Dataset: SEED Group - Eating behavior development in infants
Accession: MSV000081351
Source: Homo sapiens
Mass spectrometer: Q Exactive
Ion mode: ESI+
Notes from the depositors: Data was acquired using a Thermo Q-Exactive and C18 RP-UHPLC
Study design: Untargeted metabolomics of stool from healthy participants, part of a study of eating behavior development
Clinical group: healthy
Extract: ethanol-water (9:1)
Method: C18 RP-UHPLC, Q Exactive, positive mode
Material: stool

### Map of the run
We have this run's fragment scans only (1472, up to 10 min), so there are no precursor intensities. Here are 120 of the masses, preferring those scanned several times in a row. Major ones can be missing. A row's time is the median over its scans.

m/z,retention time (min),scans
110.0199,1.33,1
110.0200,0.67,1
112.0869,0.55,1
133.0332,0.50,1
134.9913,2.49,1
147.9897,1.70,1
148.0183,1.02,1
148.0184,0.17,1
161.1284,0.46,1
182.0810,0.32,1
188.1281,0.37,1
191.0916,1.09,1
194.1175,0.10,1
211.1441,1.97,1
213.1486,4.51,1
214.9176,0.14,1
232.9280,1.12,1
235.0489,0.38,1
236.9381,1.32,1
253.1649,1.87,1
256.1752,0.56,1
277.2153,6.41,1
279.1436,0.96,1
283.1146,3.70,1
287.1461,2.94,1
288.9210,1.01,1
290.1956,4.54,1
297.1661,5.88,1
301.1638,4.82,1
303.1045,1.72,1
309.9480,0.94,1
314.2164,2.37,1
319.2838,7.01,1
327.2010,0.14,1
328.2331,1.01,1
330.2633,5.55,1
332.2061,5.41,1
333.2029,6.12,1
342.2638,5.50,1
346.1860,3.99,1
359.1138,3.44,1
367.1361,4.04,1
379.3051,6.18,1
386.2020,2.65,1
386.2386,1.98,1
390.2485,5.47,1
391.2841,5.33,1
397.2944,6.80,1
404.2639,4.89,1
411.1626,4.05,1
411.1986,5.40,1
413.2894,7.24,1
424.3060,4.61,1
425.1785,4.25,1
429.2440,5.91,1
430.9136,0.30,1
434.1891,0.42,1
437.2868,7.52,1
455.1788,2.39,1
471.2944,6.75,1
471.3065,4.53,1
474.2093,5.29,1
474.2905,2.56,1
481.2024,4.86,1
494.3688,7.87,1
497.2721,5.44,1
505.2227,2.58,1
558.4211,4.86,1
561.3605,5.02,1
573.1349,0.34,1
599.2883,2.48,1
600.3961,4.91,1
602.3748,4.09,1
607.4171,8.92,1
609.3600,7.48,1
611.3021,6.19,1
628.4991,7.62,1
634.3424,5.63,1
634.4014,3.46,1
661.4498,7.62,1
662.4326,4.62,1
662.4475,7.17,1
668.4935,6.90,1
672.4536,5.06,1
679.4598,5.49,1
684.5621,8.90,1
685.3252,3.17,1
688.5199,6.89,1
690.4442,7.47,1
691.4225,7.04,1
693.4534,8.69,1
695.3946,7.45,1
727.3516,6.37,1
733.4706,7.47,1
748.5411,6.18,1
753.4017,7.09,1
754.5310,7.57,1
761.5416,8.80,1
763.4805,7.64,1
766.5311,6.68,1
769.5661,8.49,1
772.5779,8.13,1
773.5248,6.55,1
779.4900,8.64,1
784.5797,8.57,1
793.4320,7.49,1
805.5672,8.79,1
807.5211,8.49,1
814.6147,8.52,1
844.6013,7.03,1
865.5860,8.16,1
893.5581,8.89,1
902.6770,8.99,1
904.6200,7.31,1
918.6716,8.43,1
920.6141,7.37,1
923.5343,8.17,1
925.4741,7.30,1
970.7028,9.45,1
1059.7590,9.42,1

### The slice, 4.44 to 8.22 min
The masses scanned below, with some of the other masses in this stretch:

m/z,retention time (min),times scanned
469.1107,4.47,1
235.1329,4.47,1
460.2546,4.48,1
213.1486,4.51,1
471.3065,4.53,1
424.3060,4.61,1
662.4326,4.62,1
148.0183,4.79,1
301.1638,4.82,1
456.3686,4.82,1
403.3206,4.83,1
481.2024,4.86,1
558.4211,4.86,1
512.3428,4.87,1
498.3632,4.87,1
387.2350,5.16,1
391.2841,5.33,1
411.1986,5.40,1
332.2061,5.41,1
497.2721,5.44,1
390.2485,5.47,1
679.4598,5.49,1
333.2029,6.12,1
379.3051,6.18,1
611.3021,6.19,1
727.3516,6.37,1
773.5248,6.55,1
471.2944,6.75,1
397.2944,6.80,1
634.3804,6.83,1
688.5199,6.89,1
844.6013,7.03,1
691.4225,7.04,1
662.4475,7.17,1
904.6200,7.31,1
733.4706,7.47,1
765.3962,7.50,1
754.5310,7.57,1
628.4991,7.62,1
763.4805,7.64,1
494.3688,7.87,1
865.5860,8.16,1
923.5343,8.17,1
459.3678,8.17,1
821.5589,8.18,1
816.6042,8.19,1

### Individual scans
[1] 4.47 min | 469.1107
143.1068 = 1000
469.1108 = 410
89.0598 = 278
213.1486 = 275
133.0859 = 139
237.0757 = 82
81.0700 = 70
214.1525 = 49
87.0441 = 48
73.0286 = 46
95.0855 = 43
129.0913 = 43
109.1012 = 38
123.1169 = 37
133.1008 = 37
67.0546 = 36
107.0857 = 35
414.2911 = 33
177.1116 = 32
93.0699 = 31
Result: Small ions: 89.0598 C4H9O2+, 81.0700 C6H9+. Commonly read as 89.0598 (polyethylene glycol unit), though other structures fit. Candidate ion formulas, none certain: C24H21O10+ 0.20; C22H22NaO10+ 0.14.

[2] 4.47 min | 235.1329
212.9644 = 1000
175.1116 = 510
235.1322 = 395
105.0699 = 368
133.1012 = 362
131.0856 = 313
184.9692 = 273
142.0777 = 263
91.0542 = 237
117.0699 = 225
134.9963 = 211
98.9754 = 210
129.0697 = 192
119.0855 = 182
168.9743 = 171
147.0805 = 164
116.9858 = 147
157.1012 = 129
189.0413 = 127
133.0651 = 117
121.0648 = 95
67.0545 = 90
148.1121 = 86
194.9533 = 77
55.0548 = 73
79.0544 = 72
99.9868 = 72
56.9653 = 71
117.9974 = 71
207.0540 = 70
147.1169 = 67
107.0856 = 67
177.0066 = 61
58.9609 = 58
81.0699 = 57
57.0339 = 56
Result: The ion is C14H19O3+. Estimated probability 0.99.
Peak formulas, by exact mass:
55.0548: C4H7+
57.0339: C3H5O+
67.0545: C5H7+
79.0544: C6H7+
81.0699: C6H9+
91.0542: C7H7+
105.0699: C8H9+
107.0856: C8H11+
117.0699: C9H9+
119.0855: C9H11+
121.0648: C8H9O+
129.0697: C10H9+
131.0856: C10H11+
133.0651: C9H9O+
142.0777: C11H10+•
147.0805: C10H11O+ loss of C4H8O2
147.1169: C11H15+ loss of C3H4O3
157.1012: C12H13+ loss of C2H6O3
175.1116: C12H15O+ loss of C2H4O2
235.1322: C14H19O3+ (precursor)

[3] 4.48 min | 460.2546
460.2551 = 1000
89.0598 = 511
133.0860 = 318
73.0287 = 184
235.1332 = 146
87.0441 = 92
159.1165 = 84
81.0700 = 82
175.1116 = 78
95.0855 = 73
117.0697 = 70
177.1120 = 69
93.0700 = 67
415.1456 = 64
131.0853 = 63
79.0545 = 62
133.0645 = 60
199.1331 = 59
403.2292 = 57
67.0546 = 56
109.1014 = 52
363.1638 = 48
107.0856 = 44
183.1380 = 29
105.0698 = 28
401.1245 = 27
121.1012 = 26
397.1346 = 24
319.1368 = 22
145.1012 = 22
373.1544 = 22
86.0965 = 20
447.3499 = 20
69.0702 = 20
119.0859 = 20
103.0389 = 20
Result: C22H38NO9+; most likely C22H34O9 as [M+NH4]+. No structure assigned. A better scan would help confirm this. Estimated probability 0.70.
Peak formulas, by exact mass:
67.0546: C5H7+
73.0287: C3H5O2+
79.0545: C6H7+
81.0700: C6H9+
87.0441: C4H7O2+
89.0598: C4H9O2+
93.0700: C7H9+
95.0855: C7H11+
105.0698: C8H9+
107.0856: C8H11+
109.1014: C8H13+
117.0697: C9H9+
121.1012: C9H13+
131.0853: C10H11+
133.0645: C9H9O+
145.1012: C11H13+
159.1165: C12H15+
175.1116: C12H15O+
177.1120: C8H17O4+
183.1380: C11H19O2+
199.1331: C11H19O3+
235.1332: C14H19O3+
319.1368: C14H23O8+
363.1638: C16H27O9+ loss of C6H11N
460.2551: C22H38NO9+ (precursor)

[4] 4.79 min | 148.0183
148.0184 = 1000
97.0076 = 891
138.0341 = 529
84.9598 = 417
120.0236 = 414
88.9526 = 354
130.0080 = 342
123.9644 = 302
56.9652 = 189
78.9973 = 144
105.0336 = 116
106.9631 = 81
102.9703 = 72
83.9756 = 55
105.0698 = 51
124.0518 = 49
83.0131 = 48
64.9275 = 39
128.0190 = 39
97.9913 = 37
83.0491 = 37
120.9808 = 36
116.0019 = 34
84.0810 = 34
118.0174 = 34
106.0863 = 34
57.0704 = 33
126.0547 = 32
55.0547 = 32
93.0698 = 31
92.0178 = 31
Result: Mass differences fit H2O to 130.0080, CO to 120.0236.

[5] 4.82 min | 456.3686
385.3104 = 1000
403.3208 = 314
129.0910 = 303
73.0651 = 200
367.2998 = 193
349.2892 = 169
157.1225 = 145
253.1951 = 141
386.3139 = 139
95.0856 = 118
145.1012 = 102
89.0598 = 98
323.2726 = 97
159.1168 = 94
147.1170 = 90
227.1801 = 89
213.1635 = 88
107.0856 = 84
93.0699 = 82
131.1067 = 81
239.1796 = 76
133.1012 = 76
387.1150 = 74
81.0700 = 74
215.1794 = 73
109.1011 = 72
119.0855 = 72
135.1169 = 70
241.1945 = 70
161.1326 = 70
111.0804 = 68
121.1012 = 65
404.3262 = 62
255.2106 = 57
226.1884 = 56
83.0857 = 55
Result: [M+NH4]+ of C26H46O5; a weak lead is CC(O)C(O)CCC(C)C1CCC2C3C(O)CC4CC(O)CCC4(C)C3CC(O)C12C or something close to it. Estimated probability 0.52.
Peak formulas, by exact mass:
73.0651: C4H9O+
81.0700: C6H9+
83.0857: C6H11+
93.0699: C7H9+
95.0856: C7H11+
107.0856: C8H11+
109.1011: C8H13+
111.0804: C7H11O+
119.0855: C9H11+
121.1012: C9H13+
129.0910: C7H13O2+
131.1067: C7H15O2+
135.1169: C10H15+
145.1012: C11H13+
147.1170: C11H15+
157.1225: C9H17O2+
159.1168: C12H15+
161.1326: C12H17+
213.1635: C16H21+
215.1794: C16H23+
227.1801: C17H23+
239.1796: C18H23+
241.1945: C18H25+
323.2726: C24H35+
367.2998: C26H39O+
385.3104: C26H41O2+
403.3208: C26H43O3+ loss of 2 H2O + NH3
Candidates for C26H46O5 [M+NH4]+, with the chance of each:
0.22 CC(O)C(O)CCC(C)C1CCC2C3C(O)CC4CC(O)CCC4(C)C3CC(O)C12C
0.13 CC(CCC(O)CCO)C1CCC2C3C(O)CC4CC(O)CCC4(C)C3CC(O)C12C
0.65 none of these

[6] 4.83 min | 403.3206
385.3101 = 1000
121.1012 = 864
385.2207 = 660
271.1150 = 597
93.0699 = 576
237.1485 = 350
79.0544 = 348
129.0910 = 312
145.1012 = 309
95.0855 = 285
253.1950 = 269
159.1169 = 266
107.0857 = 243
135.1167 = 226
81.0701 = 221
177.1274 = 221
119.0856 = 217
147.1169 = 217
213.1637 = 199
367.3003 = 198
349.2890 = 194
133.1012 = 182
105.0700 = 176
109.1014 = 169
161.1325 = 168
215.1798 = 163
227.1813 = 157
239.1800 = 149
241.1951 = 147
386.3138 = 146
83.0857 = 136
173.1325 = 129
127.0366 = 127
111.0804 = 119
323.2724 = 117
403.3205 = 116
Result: Elutes with scan 5, and the two masses fit one molecule, C26H46O5, as [M+NH4]+ there and [M+H-2H2O]+ here. That would make the ion C26H43O3+.
Peak formulas, by exact mass:
79.0544: C6H7+
81.0701: C6H9+
83.0857: C6H11+
93.0699: C7H9+
95.0855: C7H11+
105.0700: C8H9+
107.0857: C8H11+
109.1014: C8H13+
111.0804: C7H11O+
119.0856: C9H11+
121.1012: C9H13+
129.0910: C7H13O2+
135.1167: C10H15+
145.1012: C11H13+
147.1169: C11H15+
159.1169: C12H15+
161.1325: C12H17+
173.1325: C13H17+
177.1274: C12H17O+
213.1637: C16H21+
215.1798: C16H23+
237.1485: C14H21O3+
241.1951: C18H25+
323.2724: C24H35+
349.2890: C26H37+ loss of 3 H2O
367.3003: C26H39O+ loss of 2 H2O
385.3101: C26H41O2+ loss of H2O
403.3205: C26H43O3+ (precursor)

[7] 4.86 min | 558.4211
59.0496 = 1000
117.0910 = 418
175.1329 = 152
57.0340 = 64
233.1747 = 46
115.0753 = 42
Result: C27H56O10, seen as [M+NH4]+; assigned to PPG (9), CC(O)COC(C)COC(C)COC(C)COC(C)COC(C)COC(C)COC(C)COC(C)CO. Estimated probability 0.97.
Peak formulas, by exact mass:
57.0340: C3H5O+
59.0496: C3H7O+
115.0753: C6H11O2+
117.0910: C6H13O2+
175.1329: C9H19O3+
233.1747: C12H25O4+
Candidates for C27H56O10 [M+NH4]+, with the chance of each:
0.97 PPG (9), CC(O)COC(C)COC(C)COC(C)COC(C)COC(C)COC(C)COC(C)COC(C)CO
0.03 none of these

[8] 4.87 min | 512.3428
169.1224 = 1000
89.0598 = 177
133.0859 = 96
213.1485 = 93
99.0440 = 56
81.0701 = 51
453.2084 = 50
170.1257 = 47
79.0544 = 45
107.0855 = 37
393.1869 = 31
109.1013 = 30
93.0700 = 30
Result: C24H50NO10+; most likely C24H46O10 as [M+NH4]+. No structure assigned. Estimated probability 0.92.
Peak formulas, by exact mass:
79.0544: C6H7+
81.0701: C6H9+
89.0598: C4H9O2+
99.0440: C5H7O2+
169.1224: C10H17O2+
213.1485: C12H21O3+

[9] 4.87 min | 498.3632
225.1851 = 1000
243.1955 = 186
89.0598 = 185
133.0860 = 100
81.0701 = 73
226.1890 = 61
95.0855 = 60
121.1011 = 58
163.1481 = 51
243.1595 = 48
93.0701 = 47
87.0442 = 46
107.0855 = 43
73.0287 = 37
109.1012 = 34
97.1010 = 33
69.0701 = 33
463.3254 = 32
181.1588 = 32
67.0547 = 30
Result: C24H52NO9+; most likely C24H48O9 as [M+NH4]+. No structure assigned. Estimated probability 0.97. Likely class: Fatty Acyls.
Peak formulas, by exact mass:
81.0701: C6H9+
87.0442: C4H7O2+
89.0598: C4H9O2+
93.0701: C7H9+
95.0855: C7H11+
107.0855: C8H11+
121.1011: C9H13+
163.1481: C12H19+
225.1851: C14H25O2+
243.1595: C13H23O4+
243.1955: C14H27O3+

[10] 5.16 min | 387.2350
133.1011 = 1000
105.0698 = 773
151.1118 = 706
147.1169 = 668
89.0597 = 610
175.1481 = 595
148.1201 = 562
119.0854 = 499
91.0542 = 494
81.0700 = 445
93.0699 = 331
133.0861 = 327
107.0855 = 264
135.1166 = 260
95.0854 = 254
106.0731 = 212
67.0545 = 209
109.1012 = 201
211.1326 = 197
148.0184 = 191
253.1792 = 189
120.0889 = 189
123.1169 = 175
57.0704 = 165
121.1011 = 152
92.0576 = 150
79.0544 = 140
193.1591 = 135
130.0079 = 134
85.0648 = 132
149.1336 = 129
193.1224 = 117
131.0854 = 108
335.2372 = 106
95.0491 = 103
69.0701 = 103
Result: Small ions: 147.1169 C11H15+, 135.1166 C10H15+, 131.0854 C10H11+, 123.1169 C9H15+, 121.1011 C9H13+, 119.0854 C9H11+, 109.1012 C8H13+, 107.0855 C8H11+, 105.0698 C8H9+, 95.0854 C7H11+, 93.0699 C7H9+, 91.0542 C7H7+, 89.0597 C4H9O2+, 81.0700 C6H9+, 79.0544 C6H7+, 69.0701 C5H9+, 67.0545 C5H7+, 57.0704 C4H9+. Commonly read as 91.0542 (benzyl or tropylium), 89.0597 (polyethylene glycol unit), though other structures fit. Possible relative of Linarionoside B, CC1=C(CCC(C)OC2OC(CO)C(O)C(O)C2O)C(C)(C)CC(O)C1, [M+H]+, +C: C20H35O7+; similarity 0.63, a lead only.

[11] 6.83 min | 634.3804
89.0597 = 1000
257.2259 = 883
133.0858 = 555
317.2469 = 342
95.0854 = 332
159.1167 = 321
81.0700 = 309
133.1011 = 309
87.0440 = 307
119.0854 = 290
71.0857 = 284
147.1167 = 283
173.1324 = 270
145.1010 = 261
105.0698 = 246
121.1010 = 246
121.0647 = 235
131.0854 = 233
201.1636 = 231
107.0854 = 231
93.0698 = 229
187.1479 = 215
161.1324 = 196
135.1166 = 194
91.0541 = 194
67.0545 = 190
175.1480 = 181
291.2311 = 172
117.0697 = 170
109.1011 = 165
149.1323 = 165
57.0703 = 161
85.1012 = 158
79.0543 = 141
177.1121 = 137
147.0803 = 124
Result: Small ions: 173.1324 C13H17+, 161.1324 C12H17+, 159.1167 C12H15+, 149.1323 C11H17+, 147.1167 C11H15+, 145.1010 C11H13+, 135.1166 C10H15+, 131.0854 C10H11+, 121.1010 C9H13+, 119.0854 C9H11+, 117.0697 C9H9+, 109.1011 C8H13+, 107.0854 C8H11+, 105.0698 C8H9+, 95.0854 C7H11+, 93.0698 C7H9+, 91.0541 C7H7+, 89.0597 C4H9O2+, 87.0440 C4H7O2+, 85.1012 C6H13+, 81.0700 C6H9+, 79.0543 C6H7+, 71.0857 C5H11+, 67.0545 C5H7+, 57.0703 C4H9+. Commonly read as 91.0541 (benzyl or tropylium), 89.0597 (polyethylene glycol unit), though other structures fit. Candidate ion formulas, none certain: C31H56NO12+ 0.12.

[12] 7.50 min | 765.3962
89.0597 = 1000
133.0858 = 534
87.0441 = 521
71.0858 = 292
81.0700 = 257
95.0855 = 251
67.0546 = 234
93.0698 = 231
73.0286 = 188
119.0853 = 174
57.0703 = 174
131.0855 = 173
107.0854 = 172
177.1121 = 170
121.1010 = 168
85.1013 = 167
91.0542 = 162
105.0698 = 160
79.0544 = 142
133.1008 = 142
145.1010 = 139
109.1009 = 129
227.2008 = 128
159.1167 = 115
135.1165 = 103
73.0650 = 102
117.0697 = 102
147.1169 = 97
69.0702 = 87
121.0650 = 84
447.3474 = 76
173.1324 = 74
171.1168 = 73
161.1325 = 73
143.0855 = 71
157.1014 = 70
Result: Small ions: 173.1324 C13H17+, 171.1168 C13H15+, 161.1325 C12H17+, 159.1167 C12H15+, 157.1014 C12H13+, 147.1169 C11H15+, 145.1010 C11H13+, 143.0855 C11H11+, 135.1165 C10H15+, 131.0855 C10H11+, 121.1010 C9H13+, 119.0853 C9H11+, 117.0697 C9H9+, 109.1009 C8H13+, 107.0854 C8H11+, 105.0698 C8H9+, 95.0855 C7H11+, 93.0698 C7H9+, 91.0542 C7H7+, 89.0597 C4H9O2+, 87.0441 C4H7O2+, 85.1013 C6H13+, 81.0700 C6H9+, 79.0544 C6H7+, 73.0286 C3H5O2+, 71.0858 C5H11+, 69.0702 C5H9+, 67.0546 C5H7+, 57.0703 C4H9+. Commonly read as 91.0542 (benzyl or tropylium), 89.0597 (polyethylene glycol unit), though other structures fit.

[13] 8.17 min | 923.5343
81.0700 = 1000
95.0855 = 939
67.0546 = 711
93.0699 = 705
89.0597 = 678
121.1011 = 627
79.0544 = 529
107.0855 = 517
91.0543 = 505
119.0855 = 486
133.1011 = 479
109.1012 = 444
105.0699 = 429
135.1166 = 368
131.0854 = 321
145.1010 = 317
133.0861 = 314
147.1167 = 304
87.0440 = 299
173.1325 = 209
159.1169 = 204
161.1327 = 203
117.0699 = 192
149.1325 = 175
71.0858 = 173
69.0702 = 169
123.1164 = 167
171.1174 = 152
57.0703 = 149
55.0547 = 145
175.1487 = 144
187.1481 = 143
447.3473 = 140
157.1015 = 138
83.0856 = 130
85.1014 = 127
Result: Small ions: 173.1325 C13H17+, 171.1174 C13H15+, 161.1327 C12H17+, 159.1169 C12H15+, 157.1015 C12H13+, 149.1325 C11H17+, 147.1167 C11H15+, 145.1010 C11H13+, 135.1166 C10H15+, 131.0854 C10H11+, 123.1164 C9H15+, 121.1011 C9H13+, 119.0855 C9H11+, 117.0699 C9H9+, 109.1012 C8H13+, 107.0855 C8H11+, 105.0699 C8H9+, 95.0855 C7H11+, 93.0699 C7H9+, 91.0543 C7H7+, 89.0597 C4H9O2+, 87.0440 C4H7O2+, 85.1014 C6H13+, 83.0856 C6H11+, 81.0700 C6H9+, 79.0544 C6H7+, 71.0858 C5H11+, 69.0702 C5H9+, 67.0546 C5H7+, 57.0703 C4H9+, 55.0547 C4H7+. Commonly read as 91.0543 (benzyl or tropylium), 89.0597 (polyethylene glycol unit), though other structures fit.

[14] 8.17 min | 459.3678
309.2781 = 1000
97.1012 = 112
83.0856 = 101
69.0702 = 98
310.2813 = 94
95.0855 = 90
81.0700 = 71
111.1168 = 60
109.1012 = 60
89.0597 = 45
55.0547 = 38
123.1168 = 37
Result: Tentatively the lipid FA 18:1 ester of tetraethylene glycol (C26H50O6, [M+H]+). Estimated probability 0.51.
Peak formulas, by exact mass:
69.0702: C5H9+
81.0700: C6H9+
83.0856: C6H11+
95.0855: C7H11+
97.1012: C7H13+
109.1012: C8H13+
111.1168: C8H15+
309.2781: C20H37O2+

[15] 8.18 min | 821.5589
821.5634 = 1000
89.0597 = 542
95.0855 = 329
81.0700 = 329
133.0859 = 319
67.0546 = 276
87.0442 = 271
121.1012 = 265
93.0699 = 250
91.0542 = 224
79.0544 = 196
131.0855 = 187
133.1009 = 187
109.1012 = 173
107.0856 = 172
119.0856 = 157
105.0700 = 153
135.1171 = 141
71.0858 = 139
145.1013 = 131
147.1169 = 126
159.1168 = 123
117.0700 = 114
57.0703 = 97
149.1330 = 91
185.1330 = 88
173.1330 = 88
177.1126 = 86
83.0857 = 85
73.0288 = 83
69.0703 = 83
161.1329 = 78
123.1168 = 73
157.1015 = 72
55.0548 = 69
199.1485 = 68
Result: C41H82NaO14+; most likely C41H82O14 as [M+Na]+. No structure assigned. This ion alone may not settle the call. Estimated probability 0.73.
Peak formulas, by exact mass:
55.0548: C4H7+
57.0703: C4H9+
67.0546: C5H7+
69.0703: C5H9+
71.0858: C5H11+
73.0288: C3H5O2+
79.0544: C6H7+
81.0700: C6H9+
83.0857: C6H11+
87.0442: C4H7O2+
89.0597: C4H9O2+
91.0542: C7H7+
93.0699: C7H9+
95.0855: C7H11+
105.0700: C8H9+
107.0856: C8H11+
109.1012: C8H13+
117.0700: C9H9+
119.0856: C9H11+
121.1012: C9H13+
123.1168: C9H15+
131.0855: C10H11+
135.1171: C10H15+
145.1013: C11H13+
147.1169: C11H15+
149.1330: C11H17+
157.1015: C12H13+
159.1168: C12H15+
161.1329: C12H17+
173.1330: C13H17+
177.1126: C8H17O4+
185.1330: C14H17+
199.1485: C15H19+
821.5634: C41H82NaO14+ (precursor)

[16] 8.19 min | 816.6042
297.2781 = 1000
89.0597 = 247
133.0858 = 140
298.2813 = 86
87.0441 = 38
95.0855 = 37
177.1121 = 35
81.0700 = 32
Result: Elutes with scan 15, and together they fit one molecule, C41H82O14, as [M+Na]+ there and [M+NH4]+ here. That would make the ion C41H86NO14+.
Peak formulas, by exact mass:
89.0597: C4H9O2+
297.2781: C19H37O2+
Candidates for C41H82O14 [M+NH4]+, with the chance of each:
0.19 CCCCCCCCCCCCCCCCC(=O)OCCOCCOCCOCCOCCOCCOCCOCCOCCOCCOCCOCCO (in silico)
0.81 none of these

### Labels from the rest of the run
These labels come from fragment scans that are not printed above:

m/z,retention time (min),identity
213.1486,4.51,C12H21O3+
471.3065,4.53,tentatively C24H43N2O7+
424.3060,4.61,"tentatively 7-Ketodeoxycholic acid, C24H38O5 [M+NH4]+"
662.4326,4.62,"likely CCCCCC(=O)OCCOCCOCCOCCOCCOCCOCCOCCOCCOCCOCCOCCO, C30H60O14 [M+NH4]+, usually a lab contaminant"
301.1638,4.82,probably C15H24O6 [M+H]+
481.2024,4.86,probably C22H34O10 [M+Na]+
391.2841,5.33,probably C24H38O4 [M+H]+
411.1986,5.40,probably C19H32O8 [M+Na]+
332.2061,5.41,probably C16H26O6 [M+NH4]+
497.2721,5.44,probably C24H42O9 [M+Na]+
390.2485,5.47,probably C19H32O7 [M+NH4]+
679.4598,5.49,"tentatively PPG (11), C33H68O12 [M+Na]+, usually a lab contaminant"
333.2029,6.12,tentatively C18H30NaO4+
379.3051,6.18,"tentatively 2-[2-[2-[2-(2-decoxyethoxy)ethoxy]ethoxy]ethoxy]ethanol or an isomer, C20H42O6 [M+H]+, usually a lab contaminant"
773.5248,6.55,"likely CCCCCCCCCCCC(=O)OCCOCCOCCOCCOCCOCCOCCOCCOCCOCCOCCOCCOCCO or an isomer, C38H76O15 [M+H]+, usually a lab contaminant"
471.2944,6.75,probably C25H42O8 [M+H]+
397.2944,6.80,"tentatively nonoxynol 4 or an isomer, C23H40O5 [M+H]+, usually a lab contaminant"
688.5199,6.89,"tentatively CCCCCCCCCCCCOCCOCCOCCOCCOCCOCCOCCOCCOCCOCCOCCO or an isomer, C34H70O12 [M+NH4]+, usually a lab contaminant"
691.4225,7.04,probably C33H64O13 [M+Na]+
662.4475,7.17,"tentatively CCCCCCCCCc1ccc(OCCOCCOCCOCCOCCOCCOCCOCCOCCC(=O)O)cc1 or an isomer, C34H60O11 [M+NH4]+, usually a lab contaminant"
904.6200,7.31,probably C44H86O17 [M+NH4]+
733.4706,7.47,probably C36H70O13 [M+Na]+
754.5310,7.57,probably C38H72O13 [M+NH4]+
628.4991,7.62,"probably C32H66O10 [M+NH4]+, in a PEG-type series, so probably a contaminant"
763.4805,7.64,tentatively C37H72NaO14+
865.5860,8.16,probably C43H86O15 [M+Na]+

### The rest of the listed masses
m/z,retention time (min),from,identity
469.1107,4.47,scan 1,unknown
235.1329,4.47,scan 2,C14H19O3+
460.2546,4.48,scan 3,probably C22H34O9 [M+NH4]+
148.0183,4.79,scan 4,unknown
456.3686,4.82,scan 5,"tentatively CC(O)C(O)CCC(C)C1CCC2C3C(O)CC4CC(O)CCC4(C)C3CC(O)C12C or an isomer, C26H46O5 [M+NH4]+"
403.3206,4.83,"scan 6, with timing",probably [M+H-2H2O]+ of the molecule that gives 456.3686 (C26H46O5)
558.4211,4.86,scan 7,"PPG (9), C27H56O10 [M+NH4]+, usually a lab contaminant"
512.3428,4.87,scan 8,probably C24H46O10 [M+NH4]+
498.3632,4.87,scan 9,probably C24H48O9 [M+NH4]+
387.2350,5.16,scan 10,unknown
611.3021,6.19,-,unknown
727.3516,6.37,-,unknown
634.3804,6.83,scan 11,unknown
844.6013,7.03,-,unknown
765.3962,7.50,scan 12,unknown
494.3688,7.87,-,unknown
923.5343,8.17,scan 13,unknown
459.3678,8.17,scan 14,"tentatively FA 18:1 ester of tetraethylene glycol, C26H50O6 [M+H]+, usually a lab contaminant"
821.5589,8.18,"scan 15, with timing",probably [M+Na]+ of the molecule that gives 816.6042 (C41H82O14)
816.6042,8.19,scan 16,probably C41H82O14 [M+NH4]+

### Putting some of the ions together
- At 4.82 min, 2 masses probably come from one molecule, tentatively CC(O)C(O)CCC(C)C1CCC2C3C(O)CC4CC(O)CCC4(C)C3CC(O)C12C or an isomer (C26H46O5): 456.3686 [M+NH4]+ and 403.3206 [M+H-2H2O]+.
- At 8.19 min, 2 masses probably come from one molecule, C41H82O14: 816.6042 [M+NH4]+ and 821.5589 [M+Na]+.